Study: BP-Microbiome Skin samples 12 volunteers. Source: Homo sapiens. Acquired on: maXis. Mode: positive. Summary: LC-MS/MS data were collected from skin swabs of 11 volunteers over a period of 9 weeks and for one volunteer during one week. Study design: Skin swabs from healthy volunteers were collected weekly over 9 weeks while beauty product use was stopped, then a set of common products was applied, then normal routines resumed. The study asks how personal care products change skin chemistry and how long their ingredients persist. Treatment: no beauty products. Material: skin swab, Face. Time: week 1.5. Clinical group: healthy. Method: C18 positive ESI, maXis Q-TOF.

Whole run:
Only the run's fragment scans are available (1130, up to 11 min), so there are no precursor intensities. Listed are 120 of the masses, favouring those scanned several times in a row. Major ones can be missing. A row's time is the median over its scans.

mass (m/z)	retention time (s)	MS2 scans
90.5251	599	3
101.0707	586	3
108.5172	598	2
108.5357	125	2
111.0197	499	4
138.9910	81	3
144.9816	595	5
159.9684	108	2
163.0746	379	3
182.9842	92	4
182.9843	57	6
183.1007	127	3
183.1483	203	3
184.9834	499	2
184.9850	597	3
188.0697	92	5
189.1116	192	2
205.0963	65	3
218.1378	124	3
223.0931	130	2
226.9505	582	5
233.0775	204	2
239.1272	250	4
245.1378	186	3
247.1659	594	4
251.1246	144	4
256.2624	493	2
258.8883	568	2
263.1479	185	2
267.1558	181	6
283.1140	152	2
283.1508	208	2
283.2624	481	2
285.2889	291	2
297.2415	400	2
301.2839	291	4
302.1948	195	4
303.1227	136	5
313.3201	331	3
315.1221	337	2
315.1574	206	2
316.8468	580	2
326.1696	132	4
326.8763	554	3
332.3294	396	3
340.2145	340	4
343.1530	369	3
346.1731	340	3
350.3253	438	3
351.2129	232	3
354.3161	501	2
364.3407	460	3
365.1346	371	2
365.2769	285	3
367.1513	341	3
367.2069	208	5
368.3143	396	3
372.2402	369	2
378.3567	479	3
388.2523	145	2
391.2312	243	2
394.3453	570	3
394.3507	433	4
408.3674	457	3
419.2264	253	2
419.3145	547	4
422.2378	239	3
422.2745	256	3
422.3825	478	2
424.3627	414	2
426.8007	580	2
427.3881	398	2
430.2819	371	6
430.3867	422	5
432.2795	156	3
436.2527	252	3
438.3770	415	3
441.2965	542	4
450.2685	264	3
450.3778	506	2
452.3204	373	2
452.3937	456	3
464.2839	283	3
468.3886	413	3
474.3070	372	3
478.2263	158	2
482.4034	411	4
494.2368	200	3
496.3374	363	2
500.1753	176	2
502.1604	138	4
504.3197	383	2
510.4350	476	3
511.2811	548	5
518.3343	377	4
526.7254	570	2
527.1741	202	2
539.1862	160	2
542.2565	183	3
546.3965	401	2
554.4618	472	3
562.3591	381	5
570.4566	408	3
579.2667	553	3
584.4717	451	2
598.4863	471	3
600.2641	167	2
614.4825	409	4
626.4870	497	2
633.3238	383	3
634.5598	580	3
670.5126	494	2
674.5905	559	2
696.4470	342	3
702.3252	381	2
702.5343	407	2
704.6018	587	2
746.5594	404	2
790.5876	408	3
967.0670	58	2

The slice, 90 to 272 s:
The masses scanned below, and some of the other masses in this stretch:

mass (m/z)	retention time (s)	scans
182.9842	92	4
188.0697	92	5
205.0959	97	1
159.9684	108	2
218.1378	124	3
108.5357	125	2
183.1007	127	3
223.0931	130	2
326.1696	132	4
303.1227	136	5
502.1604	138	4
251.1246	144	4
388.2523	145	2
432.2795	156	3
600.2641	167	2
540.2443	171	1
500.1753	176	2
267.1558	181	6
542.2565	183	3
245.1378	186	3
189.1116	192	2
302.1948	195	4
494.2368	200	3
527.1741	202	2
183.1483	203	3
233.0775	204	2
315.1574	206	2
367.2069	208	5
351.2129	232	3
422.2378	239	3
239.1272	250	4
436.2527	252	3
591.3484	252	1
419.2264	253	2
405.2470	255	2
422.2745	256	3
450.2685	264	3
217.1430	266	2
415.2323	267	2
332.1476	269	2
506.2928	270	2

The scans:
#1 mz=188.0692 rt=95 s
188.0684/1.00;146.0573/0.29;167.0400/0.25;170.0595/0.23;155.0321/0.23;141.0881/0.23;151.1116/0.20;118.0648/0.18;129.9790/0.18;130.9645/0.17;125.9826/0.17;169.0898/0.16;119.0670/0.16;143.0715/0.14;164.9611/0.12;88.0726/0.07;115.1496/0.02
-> Losses from the precursor: H2O to 170.0595, C2H2O to 146.0573.

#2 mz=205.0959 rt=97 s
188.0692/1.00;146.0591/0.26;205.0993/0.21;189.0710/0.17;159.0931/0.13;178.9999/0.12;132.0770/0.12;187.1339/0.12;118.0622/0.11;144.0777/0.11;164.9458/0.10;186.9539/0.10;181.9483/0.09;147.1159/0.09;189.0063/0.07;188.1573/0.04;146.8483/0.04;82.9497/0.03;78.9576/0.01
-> Losses from the precursor: NH3 to 188.0692. [M+H]+ of C11H12N2O2, probably Tryptophan, NC(Cc1c[nH]c2ccccc12)C(=O)O. A better scan would help confirm this. Estimated probability 0.71.
Structure candidates for C11H12N2O2 [M+H]+, most likely first:
  Tryptophan, NC(Cc1c[nH]c2ccccc12)C(=O)O, p=0.71
  other, p=0.29

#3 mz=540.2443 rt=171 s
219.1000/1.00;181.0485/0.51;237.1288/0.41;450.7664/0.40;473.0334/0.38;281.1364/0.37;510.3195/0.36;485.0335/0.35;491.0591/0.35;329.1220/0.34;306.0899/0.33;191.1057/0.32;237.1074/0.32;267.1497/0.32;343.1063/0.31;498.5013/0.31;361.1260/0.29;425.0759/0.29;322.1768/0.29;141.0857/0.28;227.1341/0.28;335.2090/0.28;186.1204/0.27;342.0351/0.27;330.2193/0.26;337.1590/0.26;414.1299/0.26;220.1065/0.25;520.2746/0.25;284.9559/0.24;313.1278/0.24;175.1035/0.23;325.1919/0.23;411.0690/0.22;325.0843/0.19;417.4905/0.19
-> Best ion formula, uncertain: C26H38NO11+. Much of the strong signal is not assigned to this ion.

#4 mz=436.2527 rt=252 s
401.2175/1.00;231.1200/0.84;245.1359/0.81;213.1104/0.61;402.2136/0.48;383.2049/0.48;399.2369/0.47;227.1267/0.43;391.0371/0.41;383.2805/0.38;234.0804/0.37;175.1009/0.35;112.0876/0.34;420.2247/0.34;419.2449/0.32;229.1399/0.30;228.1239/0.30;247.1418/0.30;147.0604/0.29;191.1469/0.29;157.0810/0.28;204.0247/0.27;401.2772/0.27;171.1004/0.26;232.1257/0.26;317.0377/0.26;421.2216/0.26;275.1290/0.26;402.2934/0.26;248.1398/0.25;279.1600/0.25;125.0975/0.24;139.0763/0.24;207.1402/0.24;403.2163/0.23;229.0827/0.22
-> Losses from the precursor: H2O + NH3 to 401.2175. Composition C20H38NO9+; not identified further. A better scan would help confirm this.

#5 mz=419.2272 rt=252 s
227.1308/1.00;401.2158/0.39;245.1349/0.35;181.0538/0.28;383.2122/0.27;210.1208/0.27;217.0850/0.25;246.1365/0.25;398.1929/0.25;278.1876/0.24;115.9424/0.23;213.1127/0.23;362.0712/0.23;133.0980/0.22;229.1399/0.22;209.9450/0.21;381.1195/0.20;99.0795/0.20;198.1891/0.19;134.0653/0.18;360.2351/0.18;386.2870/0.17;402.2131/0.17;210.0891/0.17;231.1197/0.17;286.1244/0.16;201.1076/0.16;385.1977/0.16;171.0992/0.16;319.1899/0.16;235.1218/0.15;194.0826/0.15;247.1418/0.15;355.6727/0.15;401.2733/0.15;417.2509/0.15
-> Losses from the precursor: H2O to 401.2158. Best ion formula, uncertain: C20H35O9+. A better scan would help confirm this. Much of the strong signal is not assigned to this ion.

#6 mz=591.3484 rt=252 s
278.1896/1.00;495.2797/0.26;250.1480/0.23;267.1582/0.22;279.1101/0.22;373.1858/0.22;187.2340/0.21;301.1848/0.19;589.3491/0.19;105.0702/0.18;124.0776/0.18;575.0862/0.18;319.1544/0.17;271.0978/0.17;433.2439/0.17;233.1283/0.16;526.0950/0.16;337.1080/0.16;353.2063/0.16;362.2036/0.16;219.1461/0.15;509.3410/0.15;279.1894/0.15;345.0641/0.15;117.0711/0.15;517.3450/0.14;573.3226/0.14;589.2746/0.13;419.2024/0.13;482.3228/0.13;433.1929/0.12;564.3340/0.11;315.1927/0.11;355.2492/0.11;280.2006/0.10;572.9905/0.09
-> Losses from the precursor: HCN to 564.3340, C2H2O3 to 517.3450. Low-mass fragments fit 105.0702 C8H9+.

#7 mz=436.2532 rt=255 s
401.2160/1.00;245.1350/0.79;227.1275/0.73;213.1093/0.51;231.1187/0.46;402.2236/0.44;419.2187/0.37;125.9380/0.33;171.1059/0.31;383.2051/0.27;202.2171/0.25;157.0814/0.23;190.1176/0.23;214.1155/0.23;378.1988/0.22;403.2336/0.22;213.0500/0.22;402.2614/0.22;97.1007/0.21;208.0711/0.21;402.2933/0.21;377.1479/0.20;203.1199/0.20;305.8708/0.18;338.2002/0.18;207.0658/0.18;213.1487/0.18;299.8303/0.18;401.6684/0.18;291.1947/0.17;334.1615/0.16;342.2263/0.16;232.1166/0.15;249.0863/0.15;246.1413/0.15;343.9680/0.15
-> Losses from the precursor: H2O + NH3 to 401.2160. Composition C20H38NO9+; not identified further. A better scan would help confirm this.

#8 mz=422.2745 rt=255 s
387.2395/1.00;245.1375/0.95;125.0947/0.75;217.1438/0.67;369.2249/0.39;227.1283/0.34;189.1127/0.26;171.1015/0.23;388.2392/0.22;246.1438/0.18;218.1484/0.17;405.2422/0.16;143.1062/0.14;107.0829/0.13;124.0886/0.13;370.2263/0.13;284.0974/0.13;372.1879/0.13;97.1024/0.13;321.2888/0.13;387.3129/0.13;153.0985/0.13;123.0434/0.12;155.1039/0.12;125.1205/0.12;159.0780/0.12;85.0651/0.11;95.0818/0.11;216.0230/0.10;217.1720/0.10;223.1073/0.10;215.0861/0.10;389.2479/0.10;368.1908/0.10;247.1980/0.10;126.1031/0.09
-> Losses from the precursor: H2O + NH3 to 387.2395. Best ion formula, uncertain: C20H40NO8+.

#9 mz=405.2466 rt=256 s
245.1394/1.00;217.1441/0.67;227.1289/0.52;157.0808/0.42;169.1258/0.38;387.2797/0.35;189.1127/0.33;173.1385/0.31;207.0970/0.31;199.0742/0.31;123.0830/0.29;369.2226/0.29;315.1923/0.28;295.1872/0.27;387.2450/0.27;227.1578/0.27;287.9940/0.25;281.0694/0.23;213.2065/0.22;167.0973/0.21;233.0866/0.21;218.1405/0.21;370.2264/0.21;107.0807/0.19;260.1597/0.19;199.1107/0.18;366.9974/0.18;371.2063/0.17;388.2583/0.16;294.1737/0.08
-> Losses from the precursor: 2 H2O to 369.2226. Best ion formula, uncertain: C21H35F2O5+. A better scan would help confirm this. Estimated probability 0.70.
Structure candidates for C21H34F2O5 [M+H]+, most likely first:
  cobiprostone, CCC(C)CC(F)(F)C1(O)CCC2C(CC(=O)C2CCCCCCC(=O)O)O1, p=0.31
  other, p=0.69

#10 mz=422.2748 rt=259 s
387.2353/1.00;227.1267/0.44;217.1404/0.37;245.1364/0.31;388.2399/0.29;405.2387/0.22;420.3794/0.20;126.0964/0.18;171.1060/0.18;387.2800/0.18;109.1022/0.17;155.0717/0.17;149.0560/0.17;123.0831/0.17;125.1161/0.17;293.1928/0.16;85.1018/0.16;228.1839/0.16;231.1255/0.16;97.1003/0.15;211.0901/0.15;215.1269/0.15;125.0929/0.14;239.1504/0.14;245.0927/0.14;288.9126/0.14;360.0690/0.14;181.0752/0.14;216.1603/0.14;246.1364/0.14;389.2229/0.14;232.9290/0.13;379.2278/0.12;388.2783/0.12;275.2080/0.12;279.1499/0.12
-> Losses from the precursor: H2O + NH3 to 387.2353. Best ion formula, uncertain: C21H38F2NO5+. A better scan would help confirm this. Estimated probability 0.71.
Structure candidates for C21H34F2O5 [M+NH4]+, most likely first:
  cobiprostone, CCC(C)CC(F)(F)C1(O)CCC2C(CC(=O)C2CCCCCCC(=O)O)O1, p=0.31
  other, p=0.69

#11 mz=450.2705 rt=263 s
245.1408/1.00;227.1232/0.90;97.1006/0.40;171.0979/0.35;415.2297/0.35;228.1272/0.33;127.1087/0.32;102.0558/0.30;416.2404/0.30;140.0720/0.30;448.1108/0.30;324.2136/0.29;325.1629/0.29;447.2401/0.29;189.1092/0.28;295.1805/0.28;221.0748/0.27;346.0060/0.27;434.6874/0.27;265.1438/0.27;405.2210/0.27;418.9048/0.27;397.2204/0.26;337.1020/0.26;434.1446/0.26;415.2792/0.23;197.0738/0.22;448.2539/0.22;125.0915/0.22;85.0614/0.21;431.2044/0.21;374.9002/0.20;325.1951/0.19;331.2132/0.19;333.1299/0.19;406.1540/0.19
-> Composition C21H40NO9+; not identified further. A better scan would help confirm this. Much of the strong signal is not assigned to this ion.

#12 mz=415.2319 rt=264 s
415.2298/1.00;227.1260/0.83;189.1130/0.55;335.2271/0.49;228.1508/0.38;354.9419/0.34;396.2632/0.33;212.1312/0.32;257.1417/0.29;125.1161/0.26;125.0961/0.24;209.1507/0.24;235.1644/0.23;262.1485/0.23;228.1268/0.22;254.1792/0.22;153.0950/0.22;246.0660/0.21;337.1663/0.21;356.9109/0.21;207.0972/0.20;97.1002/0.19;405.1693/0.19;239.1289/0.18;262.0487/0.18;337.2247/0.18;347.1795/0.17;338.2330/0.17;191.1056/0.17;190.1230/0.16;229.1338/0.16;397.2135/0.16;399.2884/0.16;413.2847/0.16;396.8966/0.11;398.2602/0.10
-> Composition C21H35O8+; not identified further. Another ion of the same compound would help confirm this. Much of the strong signal is not assigned to this ion.

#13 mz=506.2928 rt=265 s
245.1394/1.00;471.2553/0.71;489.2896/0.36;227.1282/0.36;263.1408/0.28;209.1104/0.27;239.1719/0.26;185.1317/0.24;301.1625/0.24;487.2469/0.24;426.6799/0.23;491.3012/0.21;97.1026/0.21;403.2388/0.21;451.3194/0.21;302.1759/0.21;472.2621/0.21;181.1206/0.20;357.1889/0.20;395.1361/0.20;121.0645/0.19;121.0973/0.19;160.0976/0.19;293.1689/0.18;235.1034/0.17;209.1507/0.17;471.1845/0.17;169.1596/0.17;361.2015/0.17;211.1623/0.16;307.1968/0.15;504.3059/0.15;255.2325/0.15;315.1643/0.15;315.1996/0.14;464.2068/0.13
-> Losses from the precursor: H2O + NH3 to 471.2553. Low-mass fragments fit 169.1596 C11H21O+. Candidate ion formulas, none certain: C28H44NO5S+, score 0.17.

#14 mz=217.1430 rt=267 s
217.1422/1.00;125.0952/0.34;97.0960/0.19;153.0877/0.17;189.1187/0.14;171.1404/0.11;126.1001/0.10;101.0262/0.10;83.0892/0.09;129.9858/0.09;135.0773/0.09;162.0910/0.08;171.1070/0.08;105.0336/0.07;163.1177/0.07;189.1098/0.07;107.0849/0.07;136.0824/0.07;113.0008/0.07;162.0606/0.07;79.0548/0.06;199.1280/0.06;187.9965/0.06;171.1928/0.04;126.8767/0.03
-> Composition C11H21O4+; not identified further.

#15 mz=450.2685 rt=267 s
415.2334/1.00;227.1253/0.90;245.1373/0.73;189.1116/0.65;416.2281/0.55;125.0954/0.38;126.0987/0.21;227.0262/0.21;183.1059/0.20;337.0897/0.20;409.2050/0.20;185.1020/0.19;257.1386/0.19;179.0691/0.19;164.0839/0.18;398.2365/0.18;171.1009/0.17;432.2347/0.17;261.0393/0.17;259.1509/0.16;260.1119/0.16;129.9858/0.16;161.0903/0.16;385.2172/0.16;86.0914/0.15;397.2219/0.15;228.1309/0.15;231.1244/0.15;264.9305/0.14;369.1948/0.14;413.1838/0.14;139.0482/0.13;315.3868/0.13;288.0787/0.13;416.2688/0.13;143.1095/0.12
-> Losses from the precursor: H2O + NH3 to 415.2334. Composition C21H40NO9+; not identified further. A better scan would help confirm this. Estimated probability 0.98.

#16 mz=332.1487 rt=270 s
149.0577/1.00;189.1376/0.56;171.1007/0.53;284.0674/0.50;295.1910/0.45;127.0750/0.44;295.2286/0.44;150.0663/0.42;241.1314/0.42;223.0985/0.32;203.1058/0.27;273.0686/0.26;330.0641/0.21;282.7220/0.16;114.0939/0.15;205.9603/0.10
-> Losses from the precursor: C5H7NO3 to 203.1058. Best ion formula, uncertain: C18H22NO5+. A better scan would help confirm this.

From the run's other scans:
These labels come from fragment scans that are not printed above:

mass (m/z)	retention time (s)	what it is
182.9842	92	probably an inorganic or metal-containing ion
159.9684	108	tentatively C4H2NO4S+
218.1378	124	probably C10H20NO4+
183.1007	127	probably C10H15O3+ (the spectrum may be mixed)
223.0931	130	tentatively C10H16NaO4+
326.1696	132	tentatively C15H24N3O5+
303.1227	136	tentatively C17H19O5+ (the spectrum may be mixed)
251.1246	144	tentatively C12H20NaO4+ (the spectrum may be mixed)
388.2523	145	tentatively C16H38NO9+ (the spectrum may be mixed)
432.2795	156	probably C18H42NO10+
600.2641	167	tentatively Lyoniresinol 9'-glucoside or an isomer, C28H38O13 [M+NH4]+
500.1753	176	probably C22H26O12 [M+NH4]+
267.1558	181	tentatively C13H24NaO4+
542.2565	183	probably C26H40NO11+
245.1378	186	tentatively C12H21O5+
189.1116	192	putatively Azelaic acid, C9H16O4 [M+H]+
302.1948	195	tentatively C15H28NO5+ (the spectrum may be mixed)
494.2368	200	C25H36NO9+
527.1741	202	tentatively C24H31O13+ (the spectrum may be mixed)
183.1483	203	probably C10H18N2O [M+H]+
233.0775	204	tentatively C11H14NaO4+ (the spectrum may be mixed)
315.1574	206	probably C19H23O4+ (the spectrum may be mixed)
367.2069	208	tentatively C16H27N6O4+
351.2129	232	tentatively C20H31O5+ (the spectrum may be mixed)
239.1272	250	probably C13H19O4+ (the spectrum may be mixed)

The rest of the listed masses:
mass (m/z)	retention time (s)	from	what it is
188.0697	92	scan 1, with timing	probably [M+H-NH3]+ of the molecule that gives 205.0959 (likely Tryptophan)
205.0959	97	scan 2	likely Tryptophan, C11H12N2O2 [M+H]+
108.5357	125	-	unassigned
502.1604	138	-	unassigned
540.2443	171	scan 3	tentatively C26H38NO11+ (the spectrum may be mixed)
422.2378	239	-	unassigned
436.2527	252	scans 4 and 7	probably C20H38NO9+
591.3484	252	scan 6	unassigned
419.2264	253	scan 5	tentatively C20H35O9+ (the spectrum may be mixed)
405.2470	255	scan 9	tentatively C21H35F2O5+
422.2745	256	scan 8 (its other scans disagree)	tentatively C20H40NO8+
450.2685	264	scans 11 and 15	probably C21H40NO9+ (the spectrum may be mixed)
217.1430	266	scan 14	probably C11H21O4+
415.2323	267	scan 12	probably C21H35O8+ (the spectrum may be mixed)
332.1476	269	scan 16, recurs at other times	tentatively C18H22NO5+ (perhaps background, or a peak's tail)
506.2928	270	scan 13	unassigned

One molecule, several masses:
- At 97 s, 2 masses probably come from one molecule, likely Tryptophan (C11H12N2O2): 205.0959 [M+H]+ and 188.0697 [M+H-NH3]+.